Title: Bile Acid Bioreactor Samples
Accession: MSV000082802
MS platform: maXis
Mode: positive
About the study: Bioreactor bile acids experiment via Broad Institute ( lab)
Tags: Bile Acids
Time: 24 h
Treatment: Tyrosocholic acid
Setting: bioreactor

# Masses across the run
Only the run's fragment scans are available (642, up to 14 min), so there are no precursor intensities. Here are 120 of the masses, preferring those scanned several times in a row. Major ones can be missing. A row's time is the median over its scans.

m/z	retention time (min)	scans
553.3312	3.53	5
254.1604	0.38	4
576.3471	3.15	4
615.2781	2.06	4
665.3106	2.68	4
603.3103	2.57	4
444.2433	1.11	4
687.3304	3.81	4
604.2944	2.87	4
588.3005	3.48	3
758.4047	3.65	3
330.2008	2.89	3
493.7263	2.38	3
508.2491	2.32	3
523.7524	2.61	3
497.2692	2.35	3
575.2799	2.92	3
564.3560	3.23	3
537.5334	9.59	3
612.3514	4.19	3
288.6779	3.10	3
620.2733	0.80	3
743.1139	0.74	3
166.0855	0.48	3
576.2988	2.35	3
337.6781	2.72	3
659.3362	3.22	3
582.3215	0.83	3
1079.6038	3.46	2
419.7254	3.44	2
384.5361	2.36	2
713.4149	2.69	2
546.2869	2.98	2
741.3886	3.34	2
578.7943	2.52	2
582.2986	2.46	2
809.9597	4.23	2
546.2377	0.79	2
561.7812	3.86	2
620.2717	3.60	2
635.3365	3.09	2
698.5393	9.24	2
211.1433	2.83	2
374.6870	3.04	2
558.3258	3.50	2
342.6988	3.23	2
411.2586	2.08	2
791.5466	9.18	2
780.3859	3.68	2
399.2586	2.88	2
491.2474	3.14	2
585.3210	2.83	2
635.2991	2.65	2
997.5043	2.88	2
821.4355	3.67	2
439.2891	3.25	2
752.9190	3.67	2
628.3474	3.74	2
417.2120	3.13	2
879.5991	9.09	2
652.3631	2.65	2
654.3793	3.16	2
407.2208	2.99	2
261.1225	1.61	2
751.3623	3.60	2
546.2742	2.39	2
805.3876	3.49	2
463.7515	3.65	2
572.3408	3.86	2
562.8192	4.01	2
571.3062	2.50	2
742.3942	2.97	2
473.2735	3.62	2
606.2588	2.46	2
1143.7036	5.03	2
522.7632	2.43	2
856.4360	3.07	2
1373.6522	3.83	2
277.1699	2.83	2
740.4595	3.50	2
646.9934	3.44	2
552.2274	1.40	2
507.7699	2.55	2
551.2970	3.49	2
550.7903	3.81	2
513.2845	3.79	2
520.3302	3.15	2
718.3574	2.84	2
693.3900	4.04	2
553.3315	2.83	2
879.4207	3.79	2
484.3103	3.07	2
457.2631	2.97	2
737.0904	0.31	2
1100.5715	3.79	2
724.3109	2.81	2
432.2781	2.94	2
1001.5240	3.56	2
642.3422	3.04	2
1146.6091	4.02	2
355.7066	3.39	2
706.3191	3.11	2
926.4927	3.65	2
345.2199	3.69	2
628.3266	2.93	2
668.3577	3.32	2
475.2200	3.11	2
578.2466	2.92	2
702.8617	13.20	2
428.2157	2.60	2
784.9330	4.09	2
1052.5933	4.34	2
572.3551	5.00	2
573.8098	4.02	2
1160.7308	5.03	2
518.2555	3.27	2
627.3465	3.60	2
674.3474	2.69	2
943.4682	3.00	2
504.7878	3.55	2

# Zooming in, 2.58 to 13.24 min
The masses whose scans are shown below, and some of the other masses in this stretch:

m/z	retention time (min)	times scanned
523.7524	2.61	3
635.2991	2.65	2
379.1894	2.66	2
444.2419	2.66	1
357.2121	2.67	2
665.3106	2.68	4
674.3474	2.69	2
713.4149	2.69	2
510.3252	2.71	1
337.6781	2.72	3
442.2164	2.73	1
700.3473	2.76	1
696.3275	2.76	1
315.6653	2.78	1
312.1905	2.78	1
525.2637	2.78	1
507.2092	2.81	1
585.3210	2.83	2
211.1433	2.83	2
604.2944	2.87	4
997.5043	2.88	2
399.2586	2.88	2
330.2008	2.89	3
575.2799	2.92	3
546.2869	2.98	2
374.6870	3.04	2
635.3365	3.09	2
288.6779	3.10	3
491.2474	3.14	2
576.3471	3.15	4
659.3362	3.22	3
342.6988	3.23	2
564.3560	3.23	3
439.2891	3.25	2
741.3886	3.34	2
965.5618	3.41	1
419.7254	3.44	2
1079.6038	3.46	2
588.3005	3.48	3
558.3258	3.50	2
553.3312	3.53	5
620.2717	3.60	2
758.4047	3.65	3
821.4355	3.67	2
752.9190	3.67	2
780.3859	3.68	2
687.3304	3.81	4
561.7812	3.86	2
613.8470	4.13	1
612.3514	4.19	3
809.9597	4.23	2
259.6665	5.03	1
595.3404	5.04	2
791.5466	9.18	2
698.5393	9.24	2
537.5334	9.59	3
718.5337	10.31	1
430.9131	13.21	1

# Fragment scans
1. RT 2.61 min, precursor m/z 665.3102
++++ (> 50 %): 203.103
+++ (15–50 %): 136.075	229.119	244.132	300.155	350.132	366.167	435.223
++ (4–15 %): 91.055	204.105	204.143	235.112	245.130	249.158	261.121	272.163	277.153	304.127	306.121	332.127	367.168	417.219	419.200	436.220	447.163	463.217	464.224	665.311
Likely formula C30H44N6O11 ([M+H]+, ion C30H45N6O11+). (p = 0.76).
Peaks: 91.055 = C7H7+ | 136.075 = C8H10NO+ | 300.155 = C13H22N3O5+ | 665.311 = C30H45N6O11+ precursor

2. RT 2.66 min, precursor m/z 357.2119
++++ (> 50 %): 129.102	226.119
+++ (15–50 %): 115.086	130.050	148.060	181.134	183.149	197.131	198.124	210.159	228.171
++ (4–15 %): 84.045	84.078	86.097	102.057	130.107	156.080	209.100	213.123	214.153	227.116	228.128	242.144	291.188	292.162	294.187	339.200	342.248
Likely formula C16H28N4O5 ([M+H]+, ion C16H29N4O5+). (p = 0.88).
Peaks: 84.045 = C4H6NO+ | 86.097 = C5H12N+ | 115.086 = C5H11N2O+ | 129.102 = C6H13N2O+ | 130.050 = C5H8NO3+ | 148.060 = C5H10NO4+ | 156.080 = C11H10N+ | 181.134 = C10H17N2O+ | 183.149 = C10H19N2O+ | 198.124 = C9H16N3O2+ | 210.159 = C11H20N3O+ | 213.123 = C10H17N2O3+ | 214.153 = C10H20N3O2+ | 226.119 = C10H16N3O3+ | 228.171 = C11H22N3O2+ | 292.162 = C15H22N3O3+ | 339.200 = C16H27N4O4+ loss of H2O
Structure candidates for C16H28N4O5 [M+H]+, most likely first: Pro-Gln-Ile, CCC(C)C(NC(=O)C(CCC(N)=O)NC(=O)C1CCCN1)C(=O)O 16% | other 84%

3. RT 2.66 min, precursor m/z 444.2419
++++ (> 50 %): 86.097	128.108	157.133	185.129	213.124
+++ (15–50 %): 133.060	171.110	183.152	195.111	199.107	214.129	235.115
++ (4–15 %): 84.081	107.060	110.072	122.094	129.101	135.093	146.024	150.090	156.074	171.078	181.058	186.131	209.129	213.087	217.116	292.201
Low-mass fragments fit 86.097 C5H12N+, 84.081 C5H10N+. Possible markers: 86.097 (leucine or isoleucine immonium).

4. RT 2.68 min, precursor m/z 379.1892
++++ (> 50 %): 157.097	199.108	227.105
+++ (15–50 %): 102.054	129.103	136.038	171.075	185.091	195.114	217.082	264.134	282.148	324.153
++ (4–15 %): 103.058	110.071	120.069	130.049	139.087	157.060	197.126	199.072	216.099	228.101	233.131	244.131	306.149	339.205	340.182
Losses from the precursor: C6H10O4 to 233.131. Low-mass fragments fit 102.054 C4H8NO2+.

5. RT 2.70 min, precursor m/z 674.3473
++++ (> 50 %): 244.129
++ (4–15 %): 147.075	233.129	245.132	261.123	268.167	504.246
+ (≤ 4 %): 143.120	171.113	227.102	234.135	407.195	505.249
Tentatively CC(N)C(=O)NC(C(=O)N1CCCC1C(=O)NC(Cc1ccc(O)cc1)C(=O)N1CCCC1C(=O)NC(CCC(N)=O)C(=O)O)C(C)C or a related isomer (C32H47N7O9, [M+H]+). (p = 0.51).
Peaks: 147.075 = C5H11N2O3+ | 233.129 = C13H17N2O2+ | 261.123 = C14H17N2O3+

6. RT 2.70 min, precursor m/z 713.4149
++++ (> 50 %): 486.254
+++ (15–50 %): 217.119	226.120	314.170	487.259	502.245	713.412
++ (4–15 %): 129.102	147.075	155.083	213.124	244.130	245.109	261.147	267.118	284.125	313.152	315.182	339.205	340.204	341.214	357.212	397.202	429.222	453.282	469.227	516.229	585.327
Comes out with scan 2, and together they fit one molecule, C16H28N4O5, as [M+H]+ there and [2M+H]+ here. That would make the ion C32H57N8O10+.
Peaks: 129.102 = C6H13N2O+ | 155.083 = C7H11N2O2+ | 213.124 = C10H17N2O3+ | 516.229 = C21H34N5O10+ | 713.412 = C32H57N8O10+ precursor

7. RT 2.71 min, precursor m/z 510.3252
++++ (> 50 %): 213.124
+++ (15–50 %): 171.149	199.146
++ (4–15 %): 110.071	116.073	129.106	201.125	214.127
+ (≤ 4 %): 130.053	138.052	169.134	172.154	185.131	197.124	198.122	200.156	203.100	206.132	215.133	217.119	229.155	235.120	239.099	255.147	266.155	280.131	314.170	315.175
[M+H]+ of C25H43N5O6; probably CC(C)C(N)C(=O)NC(C(=O)NC(C(=O)N1CCCC1C(=O)N1CCCC1C(=O)O)C(C)C)C(C)C or a near isomer. (p = 0.74). Likely class: Polypeptides.
Peaks: 110.071 = C5H8N3+ | 171.149 = C9H19N2O+ | 199.146 = C15H19+ | 213.124 = C10H17N2O3+

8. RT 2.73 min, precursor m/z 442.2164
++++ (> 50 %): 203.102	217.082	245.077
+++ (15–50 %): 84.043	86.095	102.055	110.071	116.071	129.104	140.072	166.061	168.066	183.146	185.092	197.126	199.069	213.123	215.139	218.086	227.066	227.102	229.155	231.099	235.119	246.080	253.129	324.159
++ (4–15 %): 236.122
Low-mass fragments fit 140.072 C7H10NO2+, 129.104 C6H13N2O+, 116.071 C5H10NO2+, 102.055 C4H8NO2+, 86.095 C5H12N+. Possible markers: 86.095 (leucine or isoleucine immonium).

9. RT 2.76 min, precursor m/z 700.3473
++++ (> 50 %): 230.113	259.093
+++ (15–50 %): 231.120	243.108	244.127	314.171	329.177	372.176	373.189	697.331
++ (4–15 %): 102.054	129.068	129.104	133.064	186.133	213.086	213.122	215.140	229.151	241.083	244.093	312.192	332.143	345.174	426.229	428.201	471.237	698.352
Ion formula probably C30H50N7O12+. This ion alone may not settle the call. (p = 0.71).
Peaks: 102.054 = C4H8NO2+ | 129.068 = C10H9+ | 129.104 = C6H13N2O+ | 133.064 = C9H9O+ | 186.133 = C7H16N5O+ | 213.122 = C10H17N2O3+ | 215.140 = C10H19N2O3+

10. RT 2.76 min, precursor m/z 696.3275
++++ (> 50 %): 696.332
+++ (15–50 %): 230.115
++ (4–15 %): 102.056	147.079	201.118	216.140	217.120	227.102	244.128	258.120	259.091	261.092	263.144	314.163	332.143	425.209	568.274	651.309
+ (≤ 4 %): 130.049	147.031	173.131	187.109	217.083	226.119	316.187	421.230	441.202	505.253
Comes out with scan 5, and the two masses fit one molecule, C32H47N7O9, as [M+H]+ there and [M+Na]+ here. So this ion is probably C32H47N7NaO9+.
Peaks: 102.056 = C4H8NO2+ | 216.140 = C14H18NO+ | 651.309 = C31H44N6NaO8+ loss of CH3NO | 696.332 = C32H47N7NaO9+ precursor

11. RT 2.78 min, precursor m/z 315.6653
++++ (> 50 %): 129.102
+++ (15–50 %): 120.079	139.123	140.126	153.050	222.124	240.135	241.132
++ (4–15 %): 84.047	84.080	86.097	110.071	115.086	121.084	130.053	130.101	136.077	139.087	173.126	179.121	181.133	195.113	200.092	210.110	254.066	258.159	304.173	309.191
Low-mass fragments fit 115.086 C5H11N2O+, 86.097 C5H12N+, 84.080 C5H10N+.

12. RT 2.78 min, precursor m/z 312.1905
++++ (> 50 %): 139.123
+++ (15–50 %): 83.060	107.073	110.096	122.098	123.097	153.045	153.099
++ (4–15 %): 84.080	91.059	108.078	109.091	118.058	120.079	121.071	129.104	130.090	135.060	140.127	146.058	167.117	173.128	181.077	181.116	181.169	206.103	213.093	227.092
Low-mass fragments fit 122.098 C8H12N+, 84.080 C5H10N+.

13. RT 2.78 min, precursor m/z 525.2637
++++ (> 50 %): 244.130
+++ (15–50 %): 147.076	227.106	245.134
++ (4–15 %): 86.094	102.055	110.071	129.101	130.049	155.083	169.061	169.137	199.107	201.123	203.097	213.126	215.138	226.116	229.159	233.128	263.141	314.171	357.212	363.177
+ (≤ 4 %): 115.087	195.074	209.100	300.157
Likely formula C23H36N6O8 ([M+H]+, ion C23H37N6O8+). (p = 0.84). Likely class: Polypeptides.
Peaks: 102.055 = C4H8NO2+ | 110.071 = C5H8N3+ | 129.101 = C6H13N2O+ | 130.049 = C5H8NO3+ | 147.076 = C5H11N2O3+ | 169.061 = C7H9N2O3+ | 199.107 = C9H15N2O3+ | 201.123 = C9H17N2O3+ | 213.126 = C15H17O+ | 215.138 = C10H19N2O3+ | 229.159 = C16H21O+ | 233.128 = C13H17N2O2+
Structure candidates for C23H36N6O8 [M+H]+, most likely first: CC(C)CC(NC(=O)CNC(=O)C1CCC(=O)N1)C(=O)N1CCCC1C(=O)NC(CCC(N)=O)C(=O)O (in silico) 6% | CCC(C)C(NC(=O)CNC(=O)C1CCC(=O)N1)C(=O)N1CCCC1C(=O)NC(CCC(N)=O)C(=O)O (in silico) 4% | other 90%

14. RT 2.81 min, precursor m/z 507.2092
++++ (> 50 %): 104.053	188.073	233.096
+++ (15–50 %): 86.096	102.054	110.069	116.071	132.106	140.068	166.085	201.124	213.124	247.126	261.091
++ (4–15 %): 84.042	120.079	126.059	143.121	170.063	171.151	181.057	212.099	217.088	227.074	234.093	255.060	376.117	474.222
Low-mass fragments fit 116.071 C5H10NO2+, 102.054 C4H8NO2+, 86.096 C5H12N+. Possible markers: 86.096 (leucine or isoleucine immonium).

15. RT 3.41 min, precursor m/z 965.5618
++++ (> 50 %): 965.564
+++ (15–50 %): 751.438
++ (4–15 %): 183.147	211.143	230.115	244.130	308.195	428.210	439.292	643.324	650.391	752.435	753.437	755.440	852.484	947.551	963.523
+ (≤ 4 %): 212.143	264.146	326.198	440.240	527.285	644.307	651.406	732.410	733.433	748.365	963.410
Losses from the precursor: H2O to 947.551.

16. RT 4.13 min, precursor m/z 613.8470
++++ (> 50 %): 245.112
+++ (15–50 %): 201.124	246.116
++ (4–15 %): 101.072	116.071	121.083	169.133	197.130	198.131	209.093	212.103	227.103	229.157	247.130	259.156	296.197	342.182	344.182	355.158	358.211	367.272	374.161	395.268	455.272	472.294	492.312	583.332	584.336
Low-mass fragments fit 116.071 C5H10NO2+, 101.072 C4H9N2O+.

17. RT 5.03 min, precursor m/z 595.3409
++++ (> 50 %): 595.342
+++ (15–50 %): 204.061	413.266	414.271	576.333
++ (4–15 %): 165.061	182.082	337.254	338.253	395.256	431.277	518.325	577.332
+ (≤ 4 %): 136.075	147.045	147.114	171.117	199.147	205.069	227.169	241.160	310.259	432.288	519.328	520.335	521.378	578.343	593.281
Tentatively Tyr-CA, CC(CCC(=O)NC(Cc1ccc(O)cc1)C(=O)O)C1CCC2C3C(O)CC4CC(O)CCC4(C)C3CC(O)C12C or a related isomer (C33H49NO7, [M+Na]+). What was isolated is the M+1 isotope of that ion. (p = 0.54)

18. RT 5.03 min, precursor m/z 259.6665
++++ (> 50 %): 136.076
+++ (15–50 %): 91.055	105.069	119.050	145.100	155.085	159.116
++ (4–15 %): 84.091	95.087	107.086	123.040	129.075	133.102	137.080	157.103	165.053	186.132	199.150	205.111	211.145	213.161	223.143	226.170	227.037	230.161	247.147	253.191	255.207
No annotation.

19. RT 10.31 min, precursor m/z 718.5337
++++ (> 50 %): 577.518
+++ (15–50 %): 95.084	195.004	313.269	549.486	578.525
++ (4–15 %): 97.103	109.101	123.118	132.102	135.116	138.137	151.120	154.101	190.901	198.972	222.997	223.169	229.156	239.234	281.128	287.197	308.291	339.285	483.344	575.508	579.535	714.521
Likely the lipid PE 34:1 (C39H76NO8P, [M+H]+). (p = 0.74).
Peaks: 95.084 = C7H11+ | 109.101 = C8H13+ | 123.118 = C9H15+ | 132.102 = C6H14NO2+ | 135.116 = C10H15+ | 195.004 = C5H8O6P+ | 223.169 = C14H23O2+ | 229.156 = C16H21O+ | 239.234 = C16H31O+ | 281.128 = C15H22O3P+ | 287.197 = C19H27O2+ | 308.291 = C20H38NO+ | 483.344 = C24H52O7P+ | 549.486 = C35H65O4+ | 575.508 = C37H67O4+ | 577.518 = C37H69O4+ | 578.525 = C33H73NO4P+ | 579.535 = C37H71O4+

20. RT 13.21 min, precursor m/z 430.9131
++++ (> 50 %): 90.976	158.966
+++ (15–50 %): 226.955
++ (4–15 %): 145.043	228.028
Reads as salt cluster ion. (p = 0.80)

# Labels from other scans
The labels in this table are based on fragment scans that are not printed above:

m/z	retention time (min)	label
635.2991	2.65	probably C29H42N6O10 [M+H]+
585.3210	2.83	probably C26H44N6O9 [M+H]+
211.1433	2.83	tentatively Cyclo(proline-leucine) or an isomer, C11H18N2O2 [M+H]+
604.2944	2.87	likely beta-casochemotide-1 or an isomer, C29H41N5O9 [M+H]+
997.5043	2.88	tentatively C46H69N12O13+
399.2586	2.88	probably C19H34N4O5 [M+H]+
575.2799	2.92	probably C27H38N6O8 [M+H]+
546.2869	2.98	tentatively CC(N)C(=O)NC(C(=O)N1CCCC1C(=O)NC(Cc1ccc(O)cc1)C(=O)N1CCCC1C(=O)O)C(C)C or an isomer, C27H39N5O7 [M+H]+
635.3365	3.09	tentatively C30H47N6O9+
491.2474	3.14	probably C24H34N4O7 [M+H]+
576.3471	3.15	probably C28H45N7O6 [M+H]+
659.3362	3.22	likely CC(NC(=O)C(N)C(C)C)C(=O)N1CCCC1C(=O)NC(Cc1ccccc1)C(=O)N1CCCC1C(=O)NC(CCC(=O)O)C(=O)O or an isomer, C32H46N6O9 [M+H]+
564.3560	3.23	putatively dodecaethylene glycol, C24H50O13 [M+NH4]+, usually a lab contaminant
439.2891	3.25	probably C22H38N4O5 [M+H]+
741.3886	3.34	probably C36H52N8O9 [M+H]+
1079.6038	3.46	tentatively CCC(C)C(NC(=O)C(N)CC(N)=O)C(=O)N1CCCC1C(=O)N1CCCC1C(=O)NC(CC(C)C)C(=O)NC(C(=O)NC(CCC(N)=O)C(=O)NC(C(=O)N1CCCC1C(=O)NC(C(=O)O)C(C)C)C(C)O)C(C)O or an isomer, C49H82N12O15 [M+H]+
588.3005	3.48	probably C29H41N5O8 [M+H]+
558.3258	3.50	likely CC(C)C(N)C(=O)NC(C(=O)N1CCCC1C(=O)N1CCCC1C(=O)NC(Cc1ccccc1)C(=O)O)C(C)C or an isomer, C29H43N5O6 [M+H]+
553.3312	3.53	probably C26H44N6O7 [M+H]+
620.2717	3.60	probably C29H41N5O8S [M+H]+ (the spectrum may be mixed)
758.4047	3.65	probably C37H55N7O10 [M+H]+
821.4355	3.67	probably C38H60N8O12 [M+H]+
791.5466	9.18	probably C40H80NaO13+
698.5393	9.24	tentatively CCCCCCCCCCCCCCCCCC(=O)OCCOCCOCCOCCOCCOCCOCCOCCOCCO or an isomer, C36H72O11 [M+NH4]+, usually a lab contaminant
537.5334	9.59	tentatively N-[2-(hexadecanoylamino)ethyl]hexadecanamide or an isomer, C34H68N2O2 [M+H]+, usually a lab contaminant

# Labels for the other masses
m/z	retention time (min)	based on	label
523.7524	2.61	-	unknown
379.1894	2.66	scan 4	unknown
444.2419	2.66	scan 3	unknown
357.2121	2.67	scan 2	probably C16H28N4O5 [M+H]+
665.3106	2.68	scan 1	probably C30H44N6O11 [M+H]+
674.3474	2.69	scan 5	tentatively CC(N)C(=O)NC(C(=O)N1CCCC1C(=O)NC(Cc1ccc(O)cc1)C(=O)N1CCCC1C(=O)NC(CCC(N)=O)C(=O)O)C(C)C or an isomer, C32H47N7O9 [M+H]+
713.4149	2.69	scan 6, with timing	probably [2M+H]+ of the molecule that gives 357.2121 (C16H28N4O5)
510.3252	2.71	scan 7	likely CC(C)C(N)C(=O)NC(C(=O)NC(C(=O)N1CCCC1C(=O)N1CCCC1C(=O)O)C(C)C)C(C)C or an isomer, C25H43N5O6 [M+H]+
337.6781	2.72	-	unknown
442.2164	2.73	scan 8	unknown
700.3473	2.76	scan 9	tentatively C30H50N7O12+
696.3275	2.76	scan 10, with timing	probably [M+Na]+ of the molecule that gives 674.3474 (C32H47N7O9)
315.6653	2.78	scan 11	unknown
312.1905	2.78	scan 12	unknown
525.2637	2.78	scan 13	probably C23H36N6O8 [M+H]+
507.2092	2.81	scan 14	unknown
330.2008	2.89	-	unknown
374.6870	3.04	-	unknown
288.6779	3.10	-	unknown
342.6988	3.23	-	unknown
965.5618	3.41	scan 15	unknown
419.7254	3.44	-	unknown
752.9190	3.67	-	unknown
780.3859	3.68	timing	probably [M+Na]+ of the molecule that gives 758.4047 (C37H55N7O10)
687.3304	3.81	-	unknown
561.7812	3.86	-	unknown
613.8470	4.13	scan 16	unknown
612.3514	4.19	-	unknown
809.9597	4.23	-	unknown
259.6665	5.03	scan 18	unknown
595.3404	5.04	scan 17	perhaps an isotope peak of C33H49NNaO7+
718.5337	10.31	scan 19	likely PE 34:1, C39H76NO8P [M+H]+
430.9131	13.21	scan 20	probably a salt cluster ion

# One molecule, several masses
- At 2.67 min, 2 masses probably come from one molecule, C16H28N4O5: 357.2121 [M+H]+ and 713.4149 [2M+H]+.
- At 2.69 min, 2 masses probably come from one molecule, tentatively CC(N)C(=O)NC(C(=O)N1CCCC1C(=O)NC(Cc1ccc(O)cc1)C(=O)N1CCCC1C(=O)NC(CCC(N)=O)C(=O)O)C(C)C or an isomer (C32H47N7O9): 674.3474 [M+H]+ and 696.3275 [M+Na]+.
- At 3.65 min, 2 masses probably come from one molecule, C37H55N7O10: 758.4047 [M+H]+ and 780.3859 [M+Na]+.